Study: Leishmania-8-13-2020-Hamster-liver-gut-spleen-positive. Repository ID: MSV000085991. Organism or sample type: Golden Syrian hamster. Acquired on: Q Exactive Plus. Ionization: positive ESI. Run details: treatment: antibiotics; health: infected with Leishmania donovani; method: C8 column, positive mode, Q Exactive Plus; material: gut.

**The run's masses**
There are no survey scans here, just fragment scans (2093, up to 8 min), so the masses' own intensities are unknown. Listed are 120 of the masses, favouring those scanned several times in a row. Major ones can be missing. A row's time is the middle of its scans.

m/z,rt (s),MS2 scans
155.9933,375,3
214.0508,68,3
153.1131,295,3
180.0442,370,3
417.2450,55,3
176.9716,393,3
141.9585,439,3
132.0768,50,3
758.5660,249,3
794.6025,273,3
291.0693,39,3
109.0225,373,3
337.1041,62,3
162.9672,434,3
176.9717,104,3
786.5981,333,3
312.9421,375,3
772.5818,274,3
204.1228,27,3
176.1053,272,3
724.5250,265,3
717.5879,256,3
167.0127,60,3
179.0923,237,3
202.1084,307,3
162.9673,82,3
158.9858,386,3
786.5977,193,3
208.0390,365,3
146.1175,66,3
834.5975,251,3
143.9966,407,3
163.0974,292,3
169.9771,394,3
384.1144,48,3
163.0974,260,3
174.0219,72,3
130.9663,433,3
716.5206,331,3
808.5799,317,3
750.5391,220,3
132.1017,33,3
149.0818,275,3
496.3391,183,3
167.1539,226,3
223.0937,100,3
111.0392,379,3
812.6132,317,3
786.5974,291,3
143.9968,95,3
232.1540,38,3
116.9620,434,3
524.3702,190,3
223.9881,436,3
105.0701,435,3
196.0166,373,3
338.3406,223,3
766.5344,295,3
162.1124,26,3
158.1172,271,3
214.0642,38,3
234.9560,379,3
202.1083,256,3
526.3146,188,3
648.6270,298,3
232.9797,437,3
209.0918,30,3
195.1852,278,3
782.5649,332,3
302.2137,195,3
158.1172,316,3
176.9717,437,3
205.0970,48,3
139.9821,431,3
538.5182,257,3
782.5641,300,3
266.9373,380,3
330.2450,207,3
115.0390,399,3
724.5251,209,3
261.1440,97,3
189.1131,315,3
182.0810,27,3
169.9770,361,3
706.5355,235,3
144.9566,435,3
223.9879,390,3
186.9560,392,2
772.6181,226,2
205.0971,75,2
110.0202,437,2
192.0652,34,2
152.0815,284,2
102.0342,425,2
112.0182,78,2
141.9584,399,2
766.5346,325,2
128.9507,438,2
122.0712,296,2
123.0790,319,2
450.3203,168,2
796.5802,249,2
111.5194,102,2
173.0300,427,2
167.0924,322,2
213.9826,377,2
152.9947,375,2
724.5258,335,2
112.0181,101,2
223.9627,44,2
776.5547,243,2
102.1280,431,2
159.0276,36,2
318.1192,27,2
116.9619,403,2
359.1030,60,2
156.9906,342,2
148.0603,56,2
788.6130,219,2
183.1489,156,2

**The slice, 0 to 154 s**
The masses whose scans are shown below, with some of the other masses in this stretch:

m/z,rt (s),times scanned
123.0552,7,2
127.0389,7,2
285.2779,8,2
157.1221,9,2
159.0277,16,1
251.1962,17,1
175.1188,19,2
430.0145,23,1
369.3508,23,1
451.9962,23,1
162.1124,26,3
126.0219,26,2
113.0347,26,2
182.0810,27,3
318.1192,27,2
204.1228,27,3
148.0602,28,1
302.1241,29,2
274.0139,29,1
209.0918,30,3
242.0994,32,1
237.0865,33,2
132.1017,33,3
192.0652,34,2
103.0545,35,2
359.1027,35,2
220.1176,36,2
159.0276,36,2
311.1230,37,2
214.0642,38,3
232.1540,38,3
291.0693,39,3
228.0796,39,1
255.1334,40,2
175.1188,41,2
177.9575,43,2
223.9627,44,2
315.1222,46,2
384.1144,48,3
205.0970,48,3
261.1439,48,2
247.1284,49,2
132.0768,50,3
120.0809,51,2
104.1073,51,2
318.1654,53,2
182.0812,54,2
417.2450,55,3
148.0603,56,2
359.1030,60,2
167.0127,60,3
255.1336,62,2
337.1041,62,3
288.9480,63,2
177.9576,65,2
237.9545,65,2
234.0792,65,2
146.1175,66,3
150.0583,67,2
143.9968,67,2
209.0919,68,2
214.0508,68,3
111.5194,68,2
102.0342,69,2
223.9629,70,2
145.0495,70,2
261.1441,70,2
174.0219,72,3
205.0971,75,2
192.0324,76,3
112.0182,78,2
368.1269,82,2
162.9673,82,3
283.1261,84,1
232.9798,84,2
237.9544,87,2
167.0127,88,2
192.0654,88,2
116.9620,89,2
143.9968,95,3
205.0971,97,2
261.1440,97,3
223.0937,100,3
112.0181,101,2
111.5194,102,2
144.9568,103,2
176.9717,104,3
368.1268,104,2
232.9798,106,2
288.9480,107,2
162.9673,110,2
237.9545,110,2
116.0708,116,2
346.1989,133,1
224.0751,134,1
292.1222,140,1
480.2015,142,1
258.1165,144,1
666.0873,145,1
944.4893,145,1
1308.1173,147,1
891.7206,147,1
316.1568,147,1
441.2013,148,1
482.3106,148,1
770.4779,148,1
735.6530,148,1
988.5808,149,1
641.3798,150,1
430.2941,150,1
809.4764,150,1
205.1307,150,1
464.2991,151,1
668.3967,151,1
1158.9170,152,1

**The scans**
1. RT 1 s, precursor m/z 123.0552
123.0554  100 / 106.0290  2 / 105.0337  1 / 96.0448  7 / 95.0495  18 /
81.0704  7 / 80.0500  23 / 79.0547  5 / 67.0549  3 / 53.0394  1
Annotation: [M+H]+ of C6H6N2O; best candidate, uncertain: Nicotinamide, NC(=O)c1cccnc1. Likely class: Pyridines and derivatives.
Chance of each structure for C6H6N2O [M+H]+:
- Nicotinamide, NC(=O)c1cccnc1 (61%)
- not listed (39%)
Peak assignments:
- 123.0554: C6H7N2O+ (precursor)
- 106.0290: C6H4NO+ (NH3 lost)
- 96.0448: C5H6NO+ (HCN lost)
- 80.0500: C5H6N+ (HNCO lost)
- 67.0549: C5H7+ (CN2O lost)
- 53.0394: C4H5+ (C2H2N2O lost)

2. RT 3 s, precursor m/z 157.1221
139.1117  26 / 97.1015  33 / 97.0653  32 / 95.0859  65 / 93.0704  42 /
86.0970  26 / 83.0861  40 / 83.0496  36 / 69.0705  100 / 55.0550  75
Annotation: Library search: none. No confident formula. Neutral losses: H2O to 139.1117, C2H4O2 to 97.1015. Fragments with one fitting formula: 97.1015 C7H13+, 97.0653 C6H9O+, 95.0859 C7H11+, 86.0970 C5H12N+, 83.0861 C6H11+, 83.0496 C5H7O+, 69.0705 C5H9+, 55.0550 C4H7+.

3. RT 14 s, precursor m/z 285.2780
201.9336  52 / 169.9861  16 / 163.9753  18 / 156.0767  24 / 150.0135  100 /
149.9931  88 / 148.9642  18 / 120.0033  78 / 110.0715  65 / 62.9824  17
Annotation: Tentative composition C18H37O2+. Some main peaks are unassigned, so the spectrum may be mixed.

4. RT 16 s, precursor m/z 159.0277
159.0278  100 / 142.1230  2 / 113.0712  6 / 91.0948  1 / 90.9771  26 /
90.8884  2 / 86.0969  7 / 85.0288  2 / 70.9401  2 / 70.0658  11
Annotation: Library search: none. No confident formula. Fragments with one fitting formula: 85.0288 C4H5O2+.

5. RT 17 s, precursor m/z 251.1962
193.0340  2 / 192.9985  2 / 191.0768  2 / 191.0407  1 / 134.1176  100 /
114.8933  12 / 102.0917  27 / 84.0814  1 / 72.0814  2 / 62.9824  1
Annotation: Composition C11H27N2O4+; not identified further. Likely class: Carboxylic acids and derivatives.
Chance of each structure for C11H23NO4 [M+NH4]+:
- tert-butyl N,N-bis(2-methoxyethyl)carbamate, COCCN(CCOC)C(=O)OC(C)(C)C (31%)
- not listed (69%)
Peak assignments:
- 134.1176: C6H16NO2+
- 102.0917: C5H12NO+

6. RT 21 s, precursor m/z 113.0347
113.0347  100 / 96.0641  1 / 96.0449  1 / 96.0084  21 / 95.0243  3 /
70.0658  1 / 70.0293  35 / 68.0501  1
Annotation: [M+H]+ of C4H4N2O2, probably Uracil, O=c1cc[nH]c(=O)[nH]1. Likely class: Diazines.
Chance of each structure for C4H4N2O2 [M+H]+:
- Uracil, O=c1cc[nH]c(=O)[nH]1 (82%)
- not listed (18%)
Peak assignments:
- 113.0347: C4H5N2O2+ (precursor)
- 96.0084: C4H2NO2+ (NH3 lost)
- 95.0243: C4H3N2O+ (H2O lost)
- 70.0293: C3H4NO+ (HNCO lost)

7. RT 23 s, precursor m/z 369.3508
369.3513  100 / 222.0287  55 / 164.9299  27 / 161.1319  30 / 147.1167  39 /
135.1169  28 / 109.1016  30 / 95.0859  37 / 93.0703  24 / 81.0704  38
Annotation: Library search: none. No confident formula. Fragments with one fitting formula: 147.1167 C11H15+, 135.1169 C10H15+, 109.1016 C8H13+, 95.0859 C7H11+, 93.0703 C7H9+, 81.0704 C6H9+.

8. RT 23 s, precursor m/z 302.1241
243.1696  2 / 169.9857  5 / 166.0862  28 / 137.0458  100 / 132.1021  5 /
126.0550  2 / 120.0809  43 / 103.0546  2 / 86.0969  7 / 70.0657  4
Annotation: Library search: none. Ranked ion formulas (unconfirmed): C14H24NO2S2+, score 0.09. Fragments with one fitting formula: 120.0809 C8H10N+, 86.0969 C5H12N+.

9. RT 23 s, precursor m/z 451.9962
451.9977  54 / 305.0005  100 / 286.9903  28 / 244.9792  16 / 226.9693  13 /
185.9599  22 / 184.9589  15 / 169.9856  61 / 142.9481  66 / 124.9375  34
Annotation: Reads as inorganic or metal-containing ion.

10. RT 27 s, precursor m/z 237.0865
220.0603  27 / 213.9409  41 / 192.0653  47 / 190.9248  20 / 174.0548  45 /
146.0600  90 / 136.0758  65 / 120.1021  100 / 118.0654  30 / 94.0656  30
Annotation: [M+H]+ of C11H12N2O4, probably Formylkynurenine, NC(CC(=O)c1ccccc1NC=O)C(=O)O. Likely class: Organooxygen compounds.
Chance of each structure for C11H12N2O4 [M+H]+:
- Formylkynurenine, NC(CC(=O)c1ccccc1NC=O)C(=O)O (81%)
- 4-(2-aminophenyl)-2-formamido-4-oxobutanoic acid, Nc1ccccc1C(=O)CC(NC=O)C(=O)O (9%)
- not listed (10%)
Peak assignments:
- 220.0603: C11H10NO4+ (NH3 lost)
- 192.0653: C10H10NO3+ (CH3NO lost)
- 174.0548: C10H8NO2+ (CH5NO2 lost)
- 146.0600: C9H8NO+ (C2H5NO3 lost)
- 136.0758: C8H10NO+
- 118.0654: C8H8N+
- 94.0656: C6H8N+

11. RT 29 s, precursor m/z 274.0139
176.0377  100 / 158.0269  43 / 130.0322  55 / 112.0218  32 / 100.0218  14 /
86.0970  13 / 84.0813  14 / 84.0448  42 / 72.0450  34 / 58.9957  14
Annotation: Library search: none. Ranked ion formulas (unconfirmed): C6H13NO7PS+, score 0.22; C8H13KNO5S+, score 0.11. Neutral losses: H3PO4 to 176.0377. Fragments with one fitting formula: 84.0448 C4H6NO+, 72.0450 C3H6NO+.

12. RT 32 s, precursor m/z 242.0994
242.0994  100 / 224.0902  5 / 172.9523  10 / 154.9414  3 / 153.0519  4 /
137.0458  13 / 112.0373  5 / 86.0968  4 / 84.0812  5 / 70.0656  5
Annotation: Likely formula C9H17NO5 ([M+Na]+, ion C9H17NNaO5+).
Chance of each structure for C9H17NO5 [M+Na]+:
- pantothenic acid, CC(C)(CO)C(O)C(=O)NCCC(=O)O (42%)
- not listed (58%)
Peak assignments:
- 242.0994: C9H17NNaO5+ (precursor)
- 224.0902: C9H15NNaO4+ (H2O lost)
- 153.0519: C6H10NaO3+ (C3H7NO2 lost)
- 112.0373: C3H7NNaO2+
- 86.0968: C5H12N+
- 84.0812: C5H10N+
- 70.0656: C4H8N+

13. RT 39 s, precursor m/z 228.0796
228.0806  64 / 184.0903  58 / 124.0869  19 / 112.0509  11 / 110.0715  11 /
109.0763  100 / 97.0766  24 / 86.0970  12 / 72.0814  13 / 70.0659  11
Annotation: Tentative composition C9H14N3O2S+. Likely class: Carboxylic acids and derivatives.
Peak assignments:
- 228.0806: C9H14N3O2S+ (precursor)
- 184.0903: C8H14N3S+ (CO2 lost)
- 124.0869: C6H10N3+
- 112.0509: C4H6N3O+
- 110.0715: C5H8N3+
- 109.0763: C6H9N2+
- 97.0766: C5H9N2+
- 86.0970: C5H12N+
- 72.0814: C4H10N+
- 70.0659: C4H8N+

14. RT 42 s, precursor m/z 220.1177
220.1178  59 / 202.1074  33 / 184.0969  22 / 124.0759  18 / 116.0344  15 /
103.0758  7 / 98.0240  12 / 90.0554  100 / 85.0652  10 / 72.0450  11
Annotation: Comes out with scan 12, and together they fit one molecule, C9H17NO5, as [M+Na]+ there and [M+H]+ here. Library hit: pantothenic acid; C9H17NO5; [M+H]+; CC(C)(CO)C(O)C(=O)NCCC(=O)O. (Organic oxygen compounds > Organooxygen compounds).
Peak assignments:
- 220.1178: C9H18NO5+ (precursor)
- 202.1074: C9H16NO4+ (H2O lost)
- 184.0969: C9H14NO3+ (2 H2O lost)
- 124.0759: C7H10NO+
- 116.0344: C4H6NO3+ from *C(=O)NCCC(=O)O
- 103.0758: C5H11O2+ from *C(O)C(C)(C)CO
- 98.0240: C4H4NO2+
- 90.0554: C3H8NO2+
- 85.0652: C5H9O+
- 72.0450: C3H6NO+

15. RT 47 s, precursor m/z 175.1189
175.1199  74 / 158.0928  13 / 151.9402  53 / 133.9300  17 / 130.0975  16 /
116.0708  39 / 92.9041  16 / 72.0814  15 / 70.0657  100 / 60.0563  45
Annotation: Composition C6H15N4O2+; not identified further. Likely class: Carboxylic acids and derivatives. Possibly formed in the source.
Peak assignments:
- 175.1199: C6H15N4O2+ (precursor)
- 158.0928: C6H12N3O2+ (NH3 lost)
- 130.0975: C5H12N3O+ (CH3NO lost)
- 116.0708: C5H10NO2+ (CH5N3 lost)
- 72.0814: C4H10N+
- 70.0657: C4H8N+

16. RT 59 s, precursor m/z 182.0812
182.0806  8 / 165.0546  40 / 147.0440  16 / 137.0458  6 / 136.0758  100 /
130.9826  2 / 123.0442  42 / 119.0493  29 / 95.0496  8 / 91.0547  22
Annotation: Composition C9H12NO3+; not identified further. Likely class: Carboxylic acids and derivatives.
Peak assignments:
- 182.0806: C9H12NO3+ (precursor)
- 165.0546: C9H9O3+ (NH3 lost)
- 147.0440: C9H7O2+ (H2O + NH3 lost)
- 136.0758: C8H10NO+ (CH2O2 lost)
- 123.0442: C7H7O2+ (C2H5NO lost)
- 119.0493: C8H7O+ (CH5NO2 lost)
- 95.0496: C6H7O+ (C3H5NO2 lost)
- 91.0547: C7H7+ (C2H5NO3 lost)

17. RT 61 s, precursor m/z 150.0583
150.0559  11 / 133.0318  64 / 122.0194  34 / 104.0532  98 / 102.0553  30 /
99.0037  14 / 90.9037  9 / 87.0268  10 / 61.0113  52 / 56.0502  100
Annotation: [M+H]+ of Methionine (C5H11NO2S); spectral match. CSCCC(N)C(=O)O. Belongs to Carboxylic acids and derivatives.
Peak assignments:
- 133.0318: C5H9O2S+ (NH3 lost)
- 104.0532: C4H10NS+ (CH2O2 lost)
- 102.0553: C4H8NO2+ (CH4S lost)
- 87.0268: C4H7S+ (CH5NO2 lost)
- 61.0113: C2H5S+ (C3H7NO2 lost)
- 56.0502: C3H6N+ (C2H6O2S lost)

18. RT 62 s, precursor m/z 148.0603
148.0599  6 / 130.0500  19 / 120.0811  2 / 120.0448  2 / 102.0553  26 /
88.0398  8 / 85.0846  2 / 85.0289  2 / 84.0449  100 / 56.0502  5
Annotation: glutamic acid, C5H9NO4, [M+H]+, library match (level 2). SMILES NC(CCC(=O)O)C(=O)O. Compound class: Organic acids and derivatives / Carboxylic acids and derivatives.
Peak assignments:
- 148.0599: C5H10NO4+ (precursor)
- 130.0500: C5H8NO3+ (H2O lost)
- 102.0553: C4H8NO2+ (CH2O2 lost)
- 85.0289: C4H5O2+ (CH5NO2 lost)
- 84.0449: C4H6NO+ (CH2O2 + H2O lost)
- 56.0502: C3H6N+ (C2H4O4 lost)

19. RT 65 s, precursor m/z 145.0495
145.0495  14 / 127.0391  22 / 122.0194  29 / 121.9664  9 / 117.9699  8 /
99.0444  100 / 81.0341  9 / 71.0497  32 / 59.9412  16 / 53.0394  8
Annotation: Composition C6H9O4+; not identified further.
Peak assignments:
- 145.0495: C6H9O4+ (precursor)
- 127.0391: C6H7O3+ (H2O lost)
- 99.0444: C5H7O2+ (CH2O2 lost)
- 81.0341: C5H5O+ (CH2O2 + H2O lost)
- 71.0497: C4H7O+ (C2H2O3 lost)
- 53.0394: C4H5+ (C2H4O4 lost)

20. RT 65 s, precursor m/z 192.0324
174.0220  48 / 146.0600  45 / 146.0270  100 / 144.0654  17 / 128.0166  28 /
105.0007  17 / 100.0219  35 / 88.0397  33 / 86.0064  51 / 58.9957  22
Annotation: Composition C6H10NO4S+; not identified further. Likely class: Carboxylic acids and derivatives.
Peak assignments:
- 174.0220: C6H8NO3S+ (H2O lost)
- 146.0270: C5H8NO2S+ (CH2O2 lost)
- 144.0654: C6H10NO3+ (OS lost)
- 128.0166: C5H6NOS+ (CH2O2 + H2O lost)
- 105.0007: C3H5O2S+ (C3H5NO2 lost)
- 100.0219: C4H6NS+ (C2H4O4 lost)
- 88.0397: C3H6NO2+
- 86.0064: C3H4NS+
- 58.9957: C2H3S+

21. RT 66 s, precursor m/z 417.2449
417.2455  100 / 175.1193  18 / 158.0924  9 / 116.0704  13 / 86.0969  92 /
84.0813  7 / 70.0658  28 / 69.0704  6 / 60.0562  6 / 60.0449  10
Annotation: Likely formula C17H32N6O6 ([M+H]+, ion C17H33N6O6+). Likely class: Polypeptides.
Peak assignments:
- 417.2455: C17H33N6O6+ (precursor)
- 175.1193: C6H15N4O2+
- 158.0924: C6H12N3O2+
- 116.0704: C5H10NO2+
- 86.0969: C5H12N+
- 84.0813: C5H10N+
- 70.0658: C4H8N+
- 69.0704: C5H9+
- 60.0449: C2H6NO+

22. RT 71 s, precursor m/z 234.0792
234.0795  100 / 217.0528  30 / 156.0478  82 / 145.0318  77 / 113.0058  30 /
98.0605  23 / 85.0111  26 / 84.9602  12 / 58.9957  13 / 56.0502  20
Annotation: Composition C9H16NO4S+; not identified further. Likely class: Carboxylic acids and derivatives.
Peak assignments:
- 234.0795: C9H16NO4S+ (precursor)
- 217.0528: C9H13O4S+ (NH3 lost)
- 156.0478: C7H10NOS+ (C2H6O3 lost)
- 145.0318: C6H9O2S+ (C3H7NO2 lost)
- 113.0058: C5H5OS+
- 98.0605: C5H8NO+
- 85.0111: C4H5S+
- 58.9957: C2H3S+
- 56.0502: C3H6N+

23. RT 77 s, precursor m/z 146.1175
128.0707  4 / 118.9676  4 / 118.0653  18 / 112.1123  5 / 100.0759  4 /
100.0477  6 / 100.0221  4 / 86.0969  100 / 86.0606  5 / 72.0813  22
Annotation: Composition C7H16NO2+; not identified further. Likely class: Carboxylic acids and derivatives.
Peak assignments:
- 86.0969: C5H12N+ (C2H4O2 lost)
- 86.0606: C4H8NO+ (C3H8O lost)
- 72.0813: C4H10N+ (C3H6O2 lost)

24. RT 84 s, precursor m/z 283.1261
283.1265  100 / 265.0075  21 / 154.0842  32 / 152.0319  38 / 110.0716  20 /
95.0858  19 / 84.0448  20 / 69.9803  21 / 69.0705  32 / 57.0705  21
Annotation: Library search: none. Ranked ion formulas (unconfirmed): C11H20N2NaO5+, score 0.11. Neutral losses: C5H7NO3 to 154.0842. Fragments with one fitting formula: 95.0858 C7H11+, 84.0448 C4H6NO+, 69.0705 C5H9+, 57.0705 C4H9+.

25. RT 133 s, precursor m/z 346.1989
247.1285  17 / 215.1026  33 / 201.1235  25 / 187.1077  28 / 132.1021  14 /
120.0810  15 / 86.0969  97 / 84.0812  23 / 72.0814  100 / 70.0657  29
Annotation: Likely formula C15H27N3O6 ([M+H]+, ion C15H28N3O6+). Likely class: Polypeptides.
Chance of each structure for C15H27N3O6 [M+H]+:
- Val-Asp-Ile, CCC(C)C(NC(=O)C(CC(=O)O)NC(=O)C(N)C(C)C)C(=O)O (9%)
- Val-Asp-Leu, CC(C)CC(NC(=O)C(CC(=O)O)NC(=O)C(N)C(C)C)C(=O)O (7%)
- not listed (84%)
Peak assignments:
- 247.1285: C10H19N2O5+ (C5H9NO lost)
- 215.1026: C9H15N2O4+
- 201.1235: C9H17N2O3+
- 187.1077: C8H15N2O3+
- 132.1021: C6H14NO2+
- 120.0810: C8H10N+
- 86.0969: C5H12N+
- 84.0812: C5H10N+
- 72.0814: C4H10N+
- 70.0657: C4H8N+

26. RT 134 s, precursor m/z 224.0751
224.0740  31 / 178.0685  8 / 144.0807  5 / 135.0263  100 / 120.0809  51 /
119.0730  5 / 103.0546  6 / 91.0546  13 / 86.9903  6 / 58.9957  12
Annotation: Likely formula C11H13NO2S ([M+H]+, ion C11H14NO2S+). Likely class: Carboxylic acids and derivatives.
Chance of each structure for C11H13NO2S [M+H]+:
- 2-(4-methylphenyl)-1,3-thiazolidine-4-carboxylic acid, Cc1ccc(C2NC(C(=O)O)CS2)cc1 (20%)
- 2-benzyl-1,3-thiazolidine-4-carboxylic acid, O=C(O)C1CSC(Cc2ccccc2)N1 (6%)
- not listed (74%)
Peak assignments:
- 224.0740: C11H14NO2S+ (precursor)
- 178.0685: C10H12NS+ (CH2O2 lost)
- 144.0807: C10H10N+ (CH4O2S lost)
- 135.0263: C8H7S+ (C3H7NO2 lost)
- 120.0809: C8H10N+
- 103.0546: C8H7+
- 91.0546: C7H7+
- 86.9903: C3H3OS+
- 58.9957: C2H3S+

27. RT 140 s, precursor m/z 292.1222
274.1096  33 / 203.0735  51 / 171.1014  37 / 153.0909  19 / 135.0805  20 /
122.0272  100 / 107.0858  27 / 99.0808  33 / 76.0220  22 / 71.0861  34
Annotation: Likely formula C12H21NO5S ([M+H]+, ion C12H22NO5S+). Likely class: Carboxylic acids and derivatives.
Peak assignments:
- 203.0735: C9H15O3S+ (C3H7NO2 lost)
- 171.1014: C9H15O3+
- 153.0909: C9H13O2+
- 135.0805: C9H11O+
- 122.0272: C3H8NO2S+
- 107.0858: C8H11+
- 99.0808: C6H11O+
- 76.0220: C2H6NS+
- 71.0861: C5H11+

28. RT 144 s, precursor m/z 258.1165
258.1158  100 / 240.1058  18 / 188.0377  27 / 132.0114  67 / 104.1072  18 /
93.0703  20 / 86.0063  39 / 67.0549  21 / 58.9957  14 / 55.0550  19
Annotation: Tentative composition C12H20NO3S+. Another ion of the same compound would help confirm this.
Peak assignments:
- 258.1158: C12H20NO3S+ (precursor)
- 240.1058: C12H18NO2S+ (H2O lost)
- 188.0377: C7H10NO3S+ (C5H10 lost)
- 132.0114: C4H6NO2S+
- 104.1072: C5H14NO+
- 93.0703: C7H9+
- 86.0063: C3H4NS+
- 67.0549: C5H7+
- 58.9957: C2H3S+
- 55.0550: C4H7+

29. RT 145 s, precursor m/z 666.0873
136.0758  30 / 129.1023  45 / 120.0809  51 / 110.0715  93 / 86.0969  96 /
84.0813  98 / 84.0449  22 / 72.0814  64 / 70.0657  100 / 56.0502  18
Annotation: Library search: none. No confident formula. Fragments with one fitting formula: 120.0809 C8H10N+, 110.0715 C5H8N3+, 86.0969 C5H12N+, 84.0813 C5H10N+, 84.0449 C4H6NO+, 72.0814 C4H10N+, 70.0657 C4H8N+, 56.0502 C3H6N+.

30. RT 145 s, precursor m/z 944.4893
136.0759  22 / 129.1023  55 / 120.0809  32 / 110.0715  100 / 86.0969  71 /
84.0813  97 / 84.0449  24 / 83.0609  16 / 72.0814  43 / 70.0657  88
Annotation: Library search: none. No confident formula. Fragments with one fitting formula: 120.0809 C8H10N+, 110.0715 C5H8N3+, 86.0969 C5H12N+, 84.0813 C5H10N+, 84.0449 C4H6NO+, 83.0609 C4H7N2+, 72.0814 C4H10N+, 70.0657 C4H8N+.

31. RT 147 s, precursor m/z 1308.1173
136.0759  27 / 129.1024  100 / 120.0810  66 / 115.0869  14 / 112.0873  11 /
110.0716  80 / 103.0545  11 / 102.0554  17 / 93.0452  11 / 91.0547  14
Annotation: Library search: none. No confident formula. Fragments with one fitting formula: 120.0810 C8H10N+, 115.0869 C5H11N2O+, 112.0873 C5H10N3+, 110.0716 C5H8N3+, 103.0545 C8H7+, 102.0554 C4H8NO2+, 93.0452 C5H5N2+, 91.0547 C7H7+.

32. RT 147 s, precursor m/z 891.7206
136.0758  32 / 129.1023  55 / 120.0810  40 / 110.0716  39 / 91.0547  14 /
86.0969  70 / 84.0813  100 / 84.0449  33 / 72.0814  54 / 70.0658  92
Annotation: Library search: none. No confident formula. Fragments with one fitting formula: 120.0810 C8H10N+, 110.0716 C5H8N3+, 91.0547 C7H7+, 86.0969 C5H12N+, 84.0813 C5H10N+, 84.0449 C4H6NO+, 72.0814 C4H10N+, 70.0658 C4H8N+.

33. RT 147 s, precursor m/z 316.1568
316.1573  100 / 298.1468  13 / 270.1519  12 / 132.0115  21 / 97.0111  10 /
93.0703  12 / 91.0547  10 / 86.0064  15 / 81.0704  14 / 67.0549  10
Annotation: Likely formula C15H25NO4S ([M+H]+, ion C15H26NO4S+). Likely class: Carboxylic acids and derivatives.
Chance of each structure for C15H25NO4S [M+H]+:
- O=C(O)CCCCCCC=CCCC1NC(C(=O)O)CS1 (in silico) (11%)
- not listed (89%)
Peak assignments:
- 316.1573: C15H26NO4S+ (precursor)
- 298.1468: C15H24NO3S+ (H2O lost)
- 270.1519: C14H24NO2S+ (CH2O2 lost)
- 132.0115: C4H6NO2S+
- 97.0111: C5H5S+
- 93.0703: C7H9+
- 91.0547: C7H7+
- 86.0064: C3H4NS+
- 81.0704: C6H9+
- 67.0549: C5H7+

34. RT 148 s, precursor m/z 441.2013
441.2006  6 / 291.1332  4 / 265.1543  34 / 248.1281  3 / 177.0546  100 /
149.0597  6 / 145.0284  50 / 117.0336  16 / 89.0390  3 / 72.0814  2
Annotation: Formula C24H28N2O6, ion [M+H]+. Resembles Diferuloyl putrescine (COc1cc(C=CC(=O)NCCCCNC(=O)C=Cc2ccc(O)c(OC)c2)ccc1O) but not peak for peak; possibly an isomer. Belongs to Phenols.
Peak assignments:
- 441.2006: C24H29N2O6+ (precursor)
- 265.1543: C14H21N2O3+
- 248.1281: C14H18NO3+
- 177.0546: C10H9O3+
- 149.0597: C9H9O2+
- 145.0284: C9H5O2+
- 117.0336: C8H5O+

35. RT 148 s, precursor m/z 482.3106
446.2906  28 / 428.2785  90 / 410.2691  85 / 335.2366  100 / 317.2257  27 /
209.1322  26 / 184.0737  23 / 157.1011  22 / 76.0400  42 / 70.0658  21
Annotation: Likely formula C26H43NO7 ([M+H]+, ion C26H44NO7+). Likely class: Steroids and steroid derivatives.
Peak assignments:
- 446.2906: C26H40NO5+ (2 H2O lost)
- 410.2691: C26H36NO3+
- 335.2366: C24H31O+
- 317.2257: C24H29+
- 209.1322: C16H17+
- 157.1011: C12H13+
- 76.0400: C2H6NO2+
- 70.0658: C4H8N+

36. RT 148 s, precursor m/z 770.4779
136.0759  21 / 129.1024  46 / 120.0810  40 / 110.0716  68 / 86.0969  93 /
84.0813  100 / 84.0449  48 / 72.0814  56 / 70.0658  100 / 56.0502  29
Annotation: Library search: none. No confident formula. Fragments with one fitting formula: 120.0810 C8H10N+, 110.0716 C5H8N3+, 86.0969 C5H12N+, 84.0813 C5H10N+, 84.0449 C4H6NO+, 72.0814 C4H10N+, 70.0658 C4H8N+, 56.0502 C3H6N+.

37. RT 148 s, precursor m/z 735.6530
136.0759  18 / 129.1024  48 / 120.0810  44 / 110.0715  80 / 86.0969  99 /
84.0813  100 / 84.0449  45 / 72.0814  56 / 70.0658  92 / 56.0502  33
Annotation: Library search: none. No confident formula. Fragments with one fitting formula: 120.0810 C8H10N+, 110.0715 C5H8N3+, 86.0969 C5H12N+, 84.0813 C5H10N+, 84.0449 C4H6NO+, 72.0814 C4H10N+, 70.0658 C4H8N+, 56.0502 C3H6N+.

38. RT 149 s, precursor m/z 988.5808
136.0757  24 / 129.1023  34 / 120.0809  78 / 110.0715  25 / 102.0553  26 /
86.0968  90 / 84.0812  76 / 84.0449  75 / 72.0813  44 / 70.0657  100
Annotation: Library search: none. No confident formula. Fragments with one fitting formula: 120.0809 C8H10N+, 110.0715 C5H8N3+, 102.0553 C4H8NO2+, 86.0968 C5H12N+, 84.0812 C5H10N+, 84.0449 C4H6NO+, 72.0813 C4H10N+, 70.0657 C4H8N+.

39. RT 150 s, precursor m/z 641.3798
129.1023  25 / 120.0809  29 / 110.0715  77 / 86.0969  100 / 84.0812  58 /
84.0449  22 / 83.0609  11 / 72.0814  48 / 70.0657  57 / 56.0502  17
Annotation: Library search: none. No confident formula. Fragments with one fitting formula: 120.0809 C8H10N+, 110.0715 C5H8N3+, 86.0969 C5H12N+, 84.0812 C5H10N+, 84.0449 C4H6NO+, 83.0609 C4H7N2+, 72.0814 C4H10N+, 70.0657 C4H8N+, 56.0502 C3H6N+.

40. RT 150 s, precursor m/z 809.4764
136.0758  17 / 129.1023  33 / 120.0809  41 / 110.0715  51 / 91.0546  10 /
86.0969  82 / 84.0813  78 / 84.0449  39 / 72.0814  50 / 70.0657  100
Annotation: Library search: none. No confident formula. Fragments with one fitting formula: 120.0809 C8H10N+, 110.0715 C5H8N3+, 91.0546 C7H7+, 86.0969 C5H12N+, 84.0813 C5H10N+, 84.0449 C4H6NO+, 72.0814 C4H10N+, 70.0657 C4H8N+.

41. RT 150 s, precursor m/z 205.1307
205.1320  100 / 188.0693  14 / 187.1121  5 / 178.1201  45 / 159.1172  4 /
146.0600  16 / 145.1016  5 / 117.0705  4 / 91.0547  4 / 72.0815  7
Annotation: Tentative composition C10H18N2NaO+.
Peak assignments:
- 205.1320: C10H18N2NaO+ (precursor)
- 178.1201: C9H17NNaO+ (HCN lost)
- 117.0705: C9H9+
- 91.0547: C7H7+
- 72.0815: C4H10N+

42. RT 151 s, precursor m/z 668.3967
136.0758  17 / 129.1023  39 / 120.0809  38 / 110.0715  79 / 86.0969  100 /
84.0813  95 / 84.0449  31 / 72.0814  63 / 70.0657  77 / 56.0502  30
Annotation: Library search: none. No confident formula. Fragments with one fitting formula: 120.0809 C8H10N+, 110.0715 C5H8N3+, 86.0969 C5H12N+, 84.0813 C5H10N+, 84.0449 C4H6NO+, 72.0814 C4H10N+, 70.0657 C4H8N+, 56.0502 C3H6N+.

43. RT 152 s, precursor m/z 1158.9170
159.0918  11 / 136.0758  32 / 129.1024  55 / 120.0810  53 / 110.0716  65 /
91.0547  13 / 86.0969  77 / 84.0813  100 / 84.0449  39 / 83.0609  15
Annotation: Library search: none. No confident formula. Fragments with one fitting formula: 159.0918 C10H11N2+, 120.0810 C8H10N+, 110.0716 C5H8N3+, 91.0547 C7H7+, 86.0969 C5H12N+, 84.0813 C5H10N+, 84.0449 C4H6NO+, 83.0609 C4H7N2+.

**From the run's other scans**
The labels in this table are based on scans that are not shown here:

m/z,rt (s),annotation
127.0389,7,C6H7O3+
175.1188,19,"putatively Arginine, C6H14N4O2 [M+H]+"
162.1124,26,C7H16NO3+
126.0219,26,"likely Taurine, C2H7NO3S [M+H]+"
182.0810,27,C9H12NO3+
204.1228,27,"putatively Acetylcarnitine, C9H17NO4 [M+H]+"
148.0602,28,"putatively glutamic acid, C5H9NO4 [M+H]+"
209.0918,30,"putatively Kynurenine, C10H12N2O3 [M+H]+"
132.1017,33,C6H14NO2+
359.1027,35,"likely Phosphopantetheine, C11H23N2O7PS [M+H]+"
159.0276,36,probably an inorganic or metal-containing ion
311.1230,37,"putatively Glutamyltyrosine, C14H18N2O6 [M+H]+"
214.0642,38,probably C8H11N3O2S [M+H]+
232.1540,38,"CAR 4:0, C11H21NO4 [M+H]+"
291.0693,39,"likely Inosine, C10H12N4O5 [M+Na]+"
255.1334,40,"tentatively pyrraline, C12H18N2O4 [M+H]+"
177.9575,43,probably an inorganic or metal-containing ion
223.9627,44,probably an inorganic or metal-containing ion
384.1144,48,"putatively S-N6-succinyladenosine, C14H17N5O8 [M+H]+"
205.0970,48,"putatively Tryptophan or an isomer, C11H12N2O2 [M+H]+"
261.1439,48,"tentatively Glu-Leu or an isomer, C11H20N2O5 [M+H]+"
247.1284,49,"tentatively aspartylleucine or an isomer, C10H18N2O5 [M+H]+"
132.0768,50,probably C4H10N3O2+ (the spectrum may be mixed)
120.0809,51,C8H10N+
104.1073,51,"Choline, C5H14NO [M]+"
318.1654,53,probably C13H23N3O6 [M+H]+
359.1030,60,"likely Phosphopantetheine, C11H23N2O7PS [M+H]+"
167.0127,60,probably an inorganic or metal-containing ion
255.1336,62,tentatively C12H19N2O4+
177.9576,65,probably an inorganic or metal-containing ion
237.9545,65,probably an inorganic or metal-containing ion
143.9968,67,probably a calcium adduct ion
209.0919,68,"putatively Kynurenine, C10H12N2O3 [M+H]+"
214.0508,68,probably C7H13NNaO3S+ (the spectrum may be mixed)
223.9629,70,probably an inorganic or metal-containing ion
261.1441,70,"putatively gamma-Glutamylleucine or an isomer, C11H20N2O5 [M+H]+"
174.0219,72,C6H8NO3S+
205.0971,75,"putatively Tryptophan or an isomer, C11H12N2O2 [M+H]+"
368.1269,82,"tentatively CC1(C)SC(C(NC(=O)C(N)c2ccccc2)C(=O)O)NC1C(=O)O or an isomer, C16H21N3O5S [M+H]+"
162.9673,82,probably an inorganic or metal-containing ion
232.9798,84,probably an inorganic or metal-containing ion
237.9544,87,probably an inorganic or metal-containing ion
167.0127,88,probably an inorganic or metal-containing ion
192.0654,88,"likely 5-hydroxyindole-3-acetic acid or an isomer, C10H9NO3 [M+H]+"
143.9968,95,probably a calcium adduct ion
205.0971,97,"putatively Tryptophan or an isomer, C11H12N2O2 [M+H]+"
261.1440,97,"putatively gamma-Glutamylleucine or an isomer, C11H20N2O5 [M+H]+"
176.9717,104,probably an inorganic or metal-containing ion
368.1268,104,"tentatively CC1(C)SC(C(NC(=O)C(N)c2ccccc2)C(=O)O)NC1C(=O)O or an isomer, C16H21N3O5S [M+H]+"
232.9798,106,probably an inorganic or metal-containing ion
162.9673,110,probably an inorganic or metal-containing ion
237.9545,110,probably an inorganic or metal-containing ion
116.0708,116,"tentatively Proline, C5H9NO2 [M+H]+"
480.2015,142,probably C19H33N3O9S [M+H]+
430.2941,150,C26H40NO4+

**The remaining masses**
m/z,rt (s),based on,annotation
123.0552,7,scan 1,"tentatively Nicotinamide, C6H6N2O [M+H]+"
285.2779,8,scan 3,tentatively C18H37O2+ (the spectrum may be mixed)
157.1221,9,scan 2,unlabelled
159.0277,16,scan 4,unlabelled
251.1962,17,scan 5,C11H27N2O4+
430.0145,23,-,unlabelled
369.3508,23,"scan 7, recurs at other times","unlabelled (perhaps background, or a peak's tail)"
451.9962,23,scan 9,probably an inorganic or metal-containing ion
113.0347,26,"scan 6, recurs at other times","likely Uracil, C4H4N2O2 [M+H]+ (perhaps background, or a peak's tail)"
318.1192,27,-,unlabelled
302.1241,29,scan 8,unlabelled
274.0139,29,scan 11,unlabelled
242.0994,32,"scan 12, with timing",probably [M+Na]+ of the molecule that gives 220.1176 (putatively pantothenic acid)
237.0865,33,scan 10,"likely Formylkynurenine, C11H12N2O4 [M+H]+"
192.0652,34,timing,probably [M+H-NH3]+ of the molecule that gives 209.0918 (putatively Kynurenine)
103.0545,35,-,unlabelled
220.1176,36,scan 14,"putatively pantothenic acid, C9H17NO5 [M+H]+"
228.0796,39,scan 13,tentatively C9H14N3O2S+
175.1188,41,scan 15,C6H15N4O2+
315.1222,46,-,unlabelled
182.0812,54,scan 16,C9H12NO3+
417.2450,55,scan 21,probably C17H32N6O6 [M+H]+
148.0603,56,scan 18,"putatively glutamic acid, C5H9NO4 [M+H]+"
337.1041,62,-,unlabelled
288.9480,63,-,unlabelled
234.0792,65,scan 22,C9H16NO4S+
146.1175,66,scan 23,C7H16NO2+
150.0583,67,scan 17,"putatively Methionine, C5H11NO2S [M+H]+"
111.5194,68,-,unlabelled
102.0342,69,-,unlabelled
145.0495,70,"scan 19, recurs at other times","C6H9O4+ (perhaps background, or a peak's tail)"
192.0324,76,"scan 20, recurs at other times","C6H10NO4S+ (perhaps background, or a peak's tail)"
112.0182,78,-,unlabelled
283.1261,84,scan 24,unlabelled
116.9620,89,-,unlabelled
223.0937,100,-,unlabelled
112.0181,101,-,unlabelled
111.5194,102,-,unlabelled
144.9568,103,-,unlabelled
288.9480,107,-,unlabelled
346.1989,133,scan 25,probably C15H27N3O6 [M+H]+
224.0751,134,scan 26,probably C11H13NO2S [M+H]+
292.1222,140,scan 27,probably C12H21NO5S [M+H]+
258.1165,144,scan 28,tentatively C12H20NO3S+
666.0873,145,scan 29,unlabelled
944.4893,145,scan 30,unlabelled
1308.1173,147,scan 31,unlabelled
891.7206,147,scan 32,unlabelled
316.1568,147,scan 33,probably C15H25NO4S [M+H]+
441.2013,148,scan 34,"tentatively Diferuloyl putrescine or an isomer, C24H28N2O6 [M+H]+"
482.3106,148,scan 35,probably C26H43NO7 [M+H]+
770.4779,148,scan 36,unlabelled
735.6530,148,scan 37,unlabelled
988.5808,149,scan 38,unlabelled
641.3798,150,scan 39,unlabelled
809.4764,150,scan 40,unlabelled
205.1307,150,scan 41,tentatively C10H18N2NaO+
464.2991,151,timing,probably [M+H-H2O]+ of the molecule that gives 482.3106 (C26H43NO7)
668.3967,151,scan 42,unlabelled
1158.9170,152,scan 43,unlabelled

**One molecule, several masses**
- At 30 s, 2 masses probably come from one molecule, putatively Kynurenine (C10H12N2O3): 209.0918 [M+H]+ and 192.0652 [M+H-NH3]+.
- At 36 s, 2 masses probably come from one molecule, putatively pantothenic acid (C9H17NO5): 220.1176 [M+H]+ and 242.0994 [M+Na]+.
- At 148 s, 2 masses probably come from one molecule, C26H43NO7: 482.3106 [M+H]+ and 464.2991 [M+H-H2O]+.